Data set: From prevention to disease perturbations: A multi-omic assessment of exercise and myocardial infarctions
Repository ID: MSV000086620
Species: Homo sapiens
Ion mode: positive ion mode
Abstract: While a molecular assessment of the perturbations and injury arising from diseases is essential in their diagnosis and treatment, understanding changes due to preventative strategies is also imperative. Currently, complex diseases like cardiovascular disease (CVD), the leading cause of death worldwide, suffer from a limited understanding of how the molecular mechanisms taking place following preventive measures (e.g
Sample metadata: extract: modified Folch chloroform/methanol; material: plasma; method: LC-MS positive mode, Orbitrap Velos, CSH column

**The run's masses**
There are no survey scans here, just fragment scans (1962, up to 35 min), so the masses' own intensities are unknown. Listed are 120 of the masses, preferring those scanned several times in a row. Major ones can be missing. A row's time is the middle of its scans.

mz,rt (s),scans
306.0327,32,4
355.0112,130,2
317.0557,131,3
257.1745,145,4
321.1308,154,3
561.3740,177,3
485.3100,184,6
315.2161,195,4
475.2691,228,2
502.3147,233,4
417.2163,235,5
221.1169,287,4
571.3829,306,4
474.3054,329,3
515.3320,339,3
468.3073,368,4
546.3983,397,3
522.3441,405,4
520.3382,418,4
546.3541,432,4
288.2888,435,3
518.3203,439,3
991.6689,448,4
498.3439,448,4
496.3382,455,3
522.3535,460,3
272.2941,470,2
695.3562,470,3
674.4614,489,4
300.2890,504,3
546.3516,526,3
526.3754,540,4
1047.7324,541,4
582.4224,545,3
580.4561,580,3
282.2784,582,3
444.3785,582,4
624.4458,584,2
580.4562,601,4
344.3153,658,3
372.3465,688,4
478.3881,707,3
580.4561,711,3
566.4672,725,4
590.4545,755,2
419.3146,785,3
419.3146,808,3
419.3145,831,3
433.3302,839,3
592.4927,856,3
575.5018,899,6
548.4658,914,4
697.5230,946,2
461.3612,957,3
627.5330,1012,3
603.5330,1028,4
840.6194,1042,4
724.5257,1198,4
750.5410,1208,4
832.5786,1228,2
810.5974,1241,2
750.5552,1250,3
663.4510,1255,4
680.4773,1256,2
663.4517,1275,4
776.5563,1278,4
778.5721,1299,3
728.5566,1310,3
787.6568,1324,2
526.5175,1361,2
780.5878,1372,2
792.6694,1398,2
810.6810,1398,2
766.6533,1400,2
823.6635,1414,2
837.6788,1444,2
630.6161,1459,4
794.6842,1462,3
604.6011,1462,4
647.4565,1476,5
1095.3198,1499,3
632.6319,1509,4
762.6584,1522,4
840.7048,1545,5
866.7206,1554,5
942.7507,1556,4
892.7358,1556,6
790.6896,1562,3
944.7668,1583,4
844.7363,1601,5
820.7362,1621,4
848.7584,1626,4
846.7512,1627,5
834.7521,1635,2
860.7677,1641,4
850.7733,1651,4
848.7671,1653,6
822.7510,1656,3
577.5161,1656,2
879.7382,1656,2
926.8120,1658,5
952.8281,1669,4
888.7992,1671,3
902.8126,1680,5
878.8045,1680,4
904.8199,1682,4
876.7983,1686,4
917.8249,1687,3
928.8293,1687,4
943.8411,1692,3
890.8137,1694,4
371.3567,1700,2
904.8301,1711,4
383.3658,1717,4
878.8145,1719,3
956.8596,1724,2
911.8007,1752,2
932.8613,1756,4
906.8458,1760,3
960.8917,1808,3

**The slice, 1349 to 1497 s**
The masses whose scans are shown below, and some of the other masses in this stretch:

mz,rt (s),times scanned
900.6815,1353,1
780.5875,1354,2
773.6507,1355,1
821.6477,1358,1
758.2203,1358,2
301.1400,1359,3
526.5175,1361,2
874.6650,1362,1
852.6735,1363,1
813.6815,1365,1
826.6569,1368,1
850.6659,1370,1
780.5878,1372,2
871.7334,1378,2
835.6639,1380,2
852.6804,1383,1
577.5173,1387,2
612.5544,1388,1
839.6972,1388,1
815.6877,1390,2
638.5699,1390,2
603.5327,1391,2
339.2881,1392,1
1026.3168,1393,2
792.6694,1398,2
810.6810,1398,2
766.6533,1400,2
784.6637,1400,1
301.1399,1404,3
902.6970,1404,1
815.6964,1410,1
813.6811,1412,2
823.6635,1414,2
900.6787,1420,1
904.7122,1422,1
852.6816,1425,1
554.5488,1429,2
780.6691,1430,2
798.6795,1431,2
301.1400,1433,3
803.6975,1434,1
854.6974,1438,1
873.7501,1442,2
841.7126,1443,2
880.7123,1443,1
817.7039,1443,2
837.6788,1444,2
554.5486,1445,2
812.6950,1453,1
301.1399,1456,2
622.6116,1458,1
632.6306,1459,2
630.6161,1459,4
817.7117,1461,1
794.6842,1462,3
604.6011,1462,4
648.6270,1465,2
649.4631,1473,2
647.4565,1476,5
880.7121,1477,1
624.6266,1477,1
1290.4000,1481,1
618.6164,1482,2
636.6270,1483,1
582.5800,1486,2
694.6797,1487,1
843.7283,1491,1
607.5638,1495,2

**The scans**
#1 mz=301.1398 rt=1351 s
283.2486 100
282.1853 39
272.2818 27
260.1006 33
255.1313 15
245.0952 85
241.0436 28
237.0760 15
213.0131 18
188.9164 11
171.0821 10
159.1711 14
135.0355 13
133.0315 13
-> Tentative composition C16H22NaO4+. A better scan would help confirm this.

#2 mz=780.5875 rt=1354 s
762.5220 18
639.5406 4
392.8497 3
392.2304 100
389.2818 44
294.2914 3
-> The ion is C45H83NO7P+. A better scan would help confirm this.
Peaks:
  389.2818 = C21H42O4P+

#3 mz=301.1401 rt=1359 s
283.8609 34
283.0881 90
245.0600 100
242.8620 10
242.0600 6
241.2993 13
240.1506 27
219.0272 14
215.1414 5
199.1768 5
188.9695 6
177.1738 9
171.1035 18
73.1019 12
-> Tentative composition C16H22NaO4+. A better scan would help confirm this.

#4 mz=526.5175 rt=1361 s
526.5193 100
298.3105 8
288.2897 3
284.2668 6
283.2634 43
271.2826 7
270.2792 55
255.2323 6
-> The ion is C33H68NO3+. A better scan would help confirm this.
Peaks:
  255.2323 = C16H31O2+
  270.2792 = C17H36NO+
  283.2634 = C18H35O2+
  288.2897 = C17H38NO2+
  298.3105 = C19H40NO+
  526.5193 = C33H68NO3+ (precursor)

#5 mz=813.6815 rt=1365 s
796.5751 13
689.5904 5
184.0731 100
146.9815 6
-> [M+H]+ of SM 42:2;O2, C47H93N2O6P.
Peaks:
  184.0731 = C5H15NO4P+

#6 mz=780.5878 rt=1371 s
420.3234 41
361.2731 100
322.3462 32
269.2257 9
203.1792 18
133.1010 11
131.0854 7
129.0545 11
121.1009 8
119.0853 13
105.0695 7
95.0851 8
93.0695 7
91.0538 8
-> The ion is C45H83NO7P+.
Peaks:
  91.0538 = C7H7+
  93.0695 = C7H9+
  95.0851 = C7H11+
  105.0695 = C8H9+
  119.0853 = C9H11+
  121.1009 = C9H13+
  129.0545 = C6H9O3+
  131.0854 = C10H11+
  133.1010 = C10H13+
  203.1792 = C15H23+
  269.2257 = C20H29+
  322.3462 = C22H44N+
  361.2731 = C23H37O3+
  420.3234 = C22H47NO4P+

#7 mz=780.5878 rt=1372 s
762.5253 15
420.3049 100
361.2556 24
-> Tentative composition C45H83NO7P+. A better scan would help confirm this.

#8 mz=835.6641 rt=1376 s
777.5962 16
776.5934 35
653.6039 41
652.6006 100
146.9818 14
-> C47H93N2NaO6P+; most likely C47H93N2O6P as [M+Na]+. No structure assigned.
Peaks:
  146.9818 = C2H5NaO4P+
  776.5934 = C44H84NNaO6P+ (loss of C3H9N)

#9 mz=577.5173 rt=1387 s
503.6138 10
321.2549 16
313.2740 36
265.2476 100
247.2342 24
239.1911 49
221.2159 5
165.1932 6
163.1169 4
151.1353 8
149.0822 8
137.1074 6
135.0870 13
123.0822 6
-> Tentative composition C37H69O4+. Some main peaks are unassigned, so the spectrum may be mixed.

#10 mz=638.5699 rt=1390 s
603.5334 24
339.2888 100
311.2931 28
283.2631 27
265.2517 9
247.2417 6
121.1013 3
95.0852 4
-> [M+NH4]+ of DG 18:1_18:1, C39H72O5 (rule-based lipid annotation). Chain lengths come from the fragments; sn-positions and double-bond positions are open.
Peaks:
  95.0852 = C7H11+
  247.2417 = C18H31+
  265.2517 = C18H33O+
  283.2631 = C18H35O2+
  311.2931 = C20H39O2+
  339.2888 = C21H39O3+
  603.5334 = C39H71O4+ (loss of H2O + NH3)

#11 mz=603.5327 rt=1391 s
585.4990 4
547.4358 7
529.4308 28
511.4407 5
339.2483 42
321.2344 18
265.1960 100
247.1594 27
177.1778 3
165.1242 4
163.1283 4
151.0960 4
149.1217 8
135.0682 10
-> The ion is C39H71O4+. A better scan would help confirm this.

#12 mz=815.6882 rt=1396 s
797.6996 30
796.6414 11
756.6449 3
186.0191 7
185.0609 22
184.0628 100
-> Tentatively the lipid SM 42:2;O2 (C47H93N2O6P, [M+H]+). What was isolated is the M+2 isotope of that ion.

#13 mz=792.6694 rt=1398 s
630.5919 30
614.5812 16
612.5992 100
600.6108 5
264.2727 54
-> The ion is C48H90NO7+. A better scan would help confirm this.

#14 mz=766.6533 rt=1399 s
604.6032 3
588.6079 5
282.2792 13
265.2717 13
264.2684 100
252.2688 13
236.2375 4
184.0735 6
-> The ion is C46H88NO7+.
Peaks:
  252.2688 = C17H34N+
  264.2684 = C18H34N+
  282.2792 = C18H36NO+
  588.6079 = C40H78NO+

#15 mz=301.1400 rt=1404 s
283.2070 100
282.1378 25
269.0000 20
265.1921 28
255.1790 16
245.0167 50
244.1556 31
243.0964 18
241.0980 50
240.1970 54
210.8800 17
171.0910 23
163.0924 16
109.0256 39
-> Tentative composition C16H22NaO4+. A better scan would help confirm this.

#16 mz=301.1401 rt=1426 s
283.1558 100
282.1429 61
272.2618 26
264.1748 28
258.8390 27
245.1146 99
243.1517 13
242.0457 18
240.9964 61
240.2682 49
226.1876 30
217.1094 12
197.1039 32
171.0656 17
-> Tentative composition C16H22NaO4+. A better scan would help confirm this.

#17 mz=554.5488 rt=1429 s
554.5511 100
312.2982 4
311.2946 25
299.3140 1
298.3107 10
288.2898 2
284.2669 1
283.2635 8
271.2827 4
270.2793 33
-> Tentative composition C35H72NO3+. A better scan would help confirm this.
Peaks:
  270.2793 = C17H36NO+
  283.2635 = C18H35O2+
  288.2898 = C17H38NO2+
  298.3107 = C19H40NO+
  311.2946 = C20H39O2+
  554.5511 = C35H72NO3+ (precursor)

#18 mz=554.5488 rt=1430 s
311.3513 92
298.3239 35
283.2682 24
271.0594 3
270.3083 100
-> Tentative composition C35H72NO3+.

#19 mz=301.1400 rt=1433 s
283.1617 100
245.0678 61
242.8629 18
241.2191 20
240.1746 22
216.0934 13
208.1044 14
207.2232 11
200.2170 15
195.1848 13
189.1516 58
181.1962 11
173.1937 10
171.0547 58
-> Tentative composition C16H22NaO4+. A better scan would help confirm this.

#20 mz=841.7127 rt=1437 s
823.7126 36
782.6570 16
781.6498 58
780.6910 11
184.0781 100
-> Tentative composition C49H98N2O6P+.

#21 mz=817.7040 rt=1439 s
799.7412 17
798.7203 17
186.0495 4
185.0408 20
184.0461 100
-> Tentative composition C47H96N2O6P+. What was isolated is the M+2 isotope of that ion.

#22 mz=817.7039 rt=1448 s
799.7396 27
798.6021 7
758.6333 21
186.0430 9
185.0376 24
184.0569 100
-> Tentative composition C47H96N2O6P+. What was isolated is the M+2 isotope of that ion.

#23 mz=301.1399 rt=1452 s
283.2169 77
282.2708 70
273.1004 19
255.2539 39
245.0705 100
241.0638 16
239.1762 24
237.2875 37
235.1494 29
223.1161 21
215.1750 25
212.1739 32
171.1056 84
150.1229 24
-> Tentative composition C16H22NaO4+. A better scan would help confirm this.

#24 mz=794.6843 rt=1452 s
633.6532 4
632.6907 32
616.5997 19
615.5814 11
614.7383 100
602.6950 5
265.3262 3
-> The ion is C48H92NO7+. A better scan would help confirm this. Some main peaks are unassigned, so the spectrum may be mixed.

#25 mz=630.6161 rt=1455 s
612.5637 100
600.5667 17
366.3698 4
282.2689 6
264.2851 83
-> Tentative composition C42H80NO2+. Some main peaks are unassigned, so the spectrum may be mixed.

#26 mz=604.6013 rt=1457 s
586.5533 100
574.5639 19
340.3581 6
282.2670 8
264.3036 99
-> The ion is C40H78NO2+. A better scan would help confirm this. Some main peaks are unassigned, so the spectrum may be mixed.

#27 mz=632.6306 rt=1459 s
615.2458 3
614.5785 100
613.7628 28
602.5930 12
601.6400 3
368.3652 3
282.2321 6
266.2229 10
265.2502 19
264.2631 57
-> Likely inorganic or metal-containing ion. A better scan would help confirm this.

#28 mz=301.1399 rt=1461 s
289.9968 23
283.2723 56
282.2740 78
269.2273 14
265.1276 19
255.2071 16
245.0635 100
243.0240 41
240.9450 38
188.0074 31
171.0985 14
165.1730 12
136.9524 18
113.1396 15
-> Tentative composition C16H22NaO4+. A better scan would help confirm this.

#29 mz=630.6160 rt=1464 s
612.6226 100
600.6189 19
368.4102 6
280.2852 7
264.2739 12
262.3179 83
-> The ion is C42H80NO2+. A better scan would help confirm this. Some main peaks are unassigned, so the spectrum may be mixed.

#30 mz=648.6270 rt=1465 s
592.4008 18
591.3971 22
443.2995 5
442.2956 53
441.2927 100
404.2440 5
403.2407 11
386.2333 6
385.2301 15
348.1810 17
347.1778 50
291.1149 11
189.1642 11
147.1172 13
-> The ion is C42H82NO3+. A better scan would help confirm this.

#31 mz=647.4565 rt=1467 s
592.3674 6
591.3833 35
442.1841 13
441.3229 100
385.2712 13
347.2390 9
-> The ion is C42H64O3P+. A better scan would help confirm this. Some main peaks are unassigned, so the spectrum may be mixed.

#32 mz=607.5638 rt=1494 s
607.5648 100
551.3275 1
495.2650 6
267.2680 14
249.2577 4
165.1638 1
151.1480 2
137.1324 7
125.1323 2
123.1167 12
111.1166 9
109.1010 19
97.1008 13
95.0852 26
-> The ion is C39H75O4+. Likely class: Glycerolipids.
Peaks:
  95.0852 = C7H11+
  97.1008 = C7H13+
  109.1010 = C8H13+
  111.1166 = C8H15+
  123.1167 = C9H15+
  125.1323 = C9H17+
  137.1324 = C10H17+
  151.1480 = C11H19+
  165.1638 = C12H21+
  249.2577 = C18H33+
  267.2680 = C18H35O+
  607.5648 = C39H75O4+ (precursor)

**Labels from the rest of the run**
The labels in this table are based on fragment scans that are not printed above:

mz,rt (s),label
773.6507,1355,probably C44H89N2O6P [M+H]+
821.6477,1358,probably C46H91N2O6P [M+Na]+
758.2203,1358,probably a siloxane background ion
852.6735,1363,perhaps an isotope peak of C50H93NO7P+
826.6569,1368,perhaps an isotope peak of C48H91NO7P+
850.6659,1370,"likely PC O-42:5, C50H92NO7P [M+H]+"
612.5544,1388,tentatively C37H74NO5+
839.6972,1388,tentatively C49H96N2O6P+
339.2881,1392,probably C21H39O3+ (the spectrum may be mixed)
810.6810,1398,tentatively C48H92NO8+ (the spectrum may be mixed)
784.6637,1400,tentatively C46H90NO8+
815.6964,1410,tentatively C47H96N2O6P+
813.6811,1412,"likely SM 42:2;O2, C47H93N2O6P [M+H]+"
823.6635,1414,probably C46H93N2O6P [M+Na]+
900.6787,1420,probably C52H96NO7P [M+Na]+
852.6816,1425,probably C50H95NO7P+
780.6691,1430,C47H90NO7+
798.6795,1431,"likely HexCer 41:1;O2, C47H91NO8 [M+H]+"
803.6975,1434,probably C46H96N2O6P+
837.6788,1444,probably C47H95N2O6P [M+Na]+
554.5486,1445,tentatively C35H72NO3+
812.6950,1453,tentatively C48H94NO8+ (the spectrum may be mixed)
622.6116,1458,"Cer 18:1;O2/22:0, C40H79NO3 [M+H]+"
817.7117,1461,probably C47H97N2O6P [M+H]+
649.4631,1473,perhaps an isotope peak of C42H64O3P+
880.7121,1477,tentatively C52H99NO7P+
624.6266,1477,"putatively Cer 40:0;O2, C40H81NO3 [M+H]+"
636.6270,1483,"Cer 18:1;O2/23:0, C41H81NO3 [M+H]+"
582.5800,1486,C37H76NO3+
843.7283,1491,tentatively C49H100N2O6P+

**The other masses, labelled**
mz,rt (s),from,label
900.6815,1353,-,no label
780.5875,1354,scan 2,probably C45H83NO7P+
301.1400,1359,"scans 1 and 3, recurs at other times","tentatively C16H22NaO4+ (perhaps background, or a peak's tail)"
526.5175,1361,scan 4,probably C33H68NO3+
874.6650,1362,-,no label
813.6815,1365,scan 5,"SM 42:2;O2, C47H93N2O6P [M+H]+"
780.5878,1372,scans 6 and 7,C45H83NO7P+
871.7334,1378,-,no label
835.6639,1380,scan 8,probably C47H93N2O6P [M+Na]+
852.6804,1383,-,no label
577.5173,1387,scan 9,tentatively C37H69O4+ (the spectrum may be mixed)
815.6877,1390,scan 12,perhaps an isotope peak of C47H94N2O6P+
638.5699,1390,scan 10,"DG 18:1_18:1, C39H72O5 [M+NH4]+"
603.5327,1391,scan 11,probably C39H71O4+
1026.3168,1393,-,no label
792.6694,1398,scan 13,probably C48H90NO7+
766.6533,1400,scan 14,C46H88NO7+
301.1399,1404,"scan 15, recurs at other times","tentatively C16H22NaO4+ (perhaps background, or a peak's tail)"
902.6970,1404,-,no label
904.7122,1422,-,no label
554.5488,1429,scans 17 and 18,tentatively C35H72NO3+
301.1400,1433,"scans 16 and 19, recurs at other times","tentatively C16H22NaO4+ (perhaps background, or a peak's tail)"
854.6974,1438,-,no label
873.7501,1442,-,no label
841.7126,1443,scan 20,tentatively C49H98N2O6P+
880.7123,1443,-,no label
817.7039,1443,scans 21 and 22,perhaps an isotope peak of C47H96N2O6P+
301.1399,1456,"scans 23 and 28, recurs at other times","tentatively C16H22NaO4+ (perhaps background, or a peak's tail)"
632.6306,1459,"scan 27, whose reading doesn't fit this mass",no label
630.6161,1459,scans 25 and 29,tentatively C42H80NO2+ (the spectrum may be mixed)
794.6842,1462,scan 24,probably C48H92NO7+ (the spectrum may be mixed)
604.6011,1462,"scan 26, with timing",probably [M+H-H2O]+ of the molecule that gives 622.6116 (Cer 18:1;O2/22:0)
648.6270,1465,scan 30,probably C42H82NO3+
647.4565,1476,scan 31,probably C42H64O3P+ (the spectrum may be mixed)
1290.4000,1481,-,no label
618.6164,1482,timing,probably [M+H-H2O]+ of the molecule that gives 636.6270 (Cer 18:1;O2/23:0)
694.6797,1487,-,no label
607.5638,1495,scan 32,C39H75O4+

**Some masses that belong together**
- At 1458 s, 2 masses probably come from one molecule, Cer 18:1;O2/22:0 (C40H79NO3): 622.6116 [M+H]+ and 604.6011 [M+H-H2O]+.
- At 1483 s, 2 masses probably come from one molecule, Cer 18:1;O2/23:0 (C41H81NO3): 636.6270 [M+H]+ and 618.6164 [M+H-H2O]+.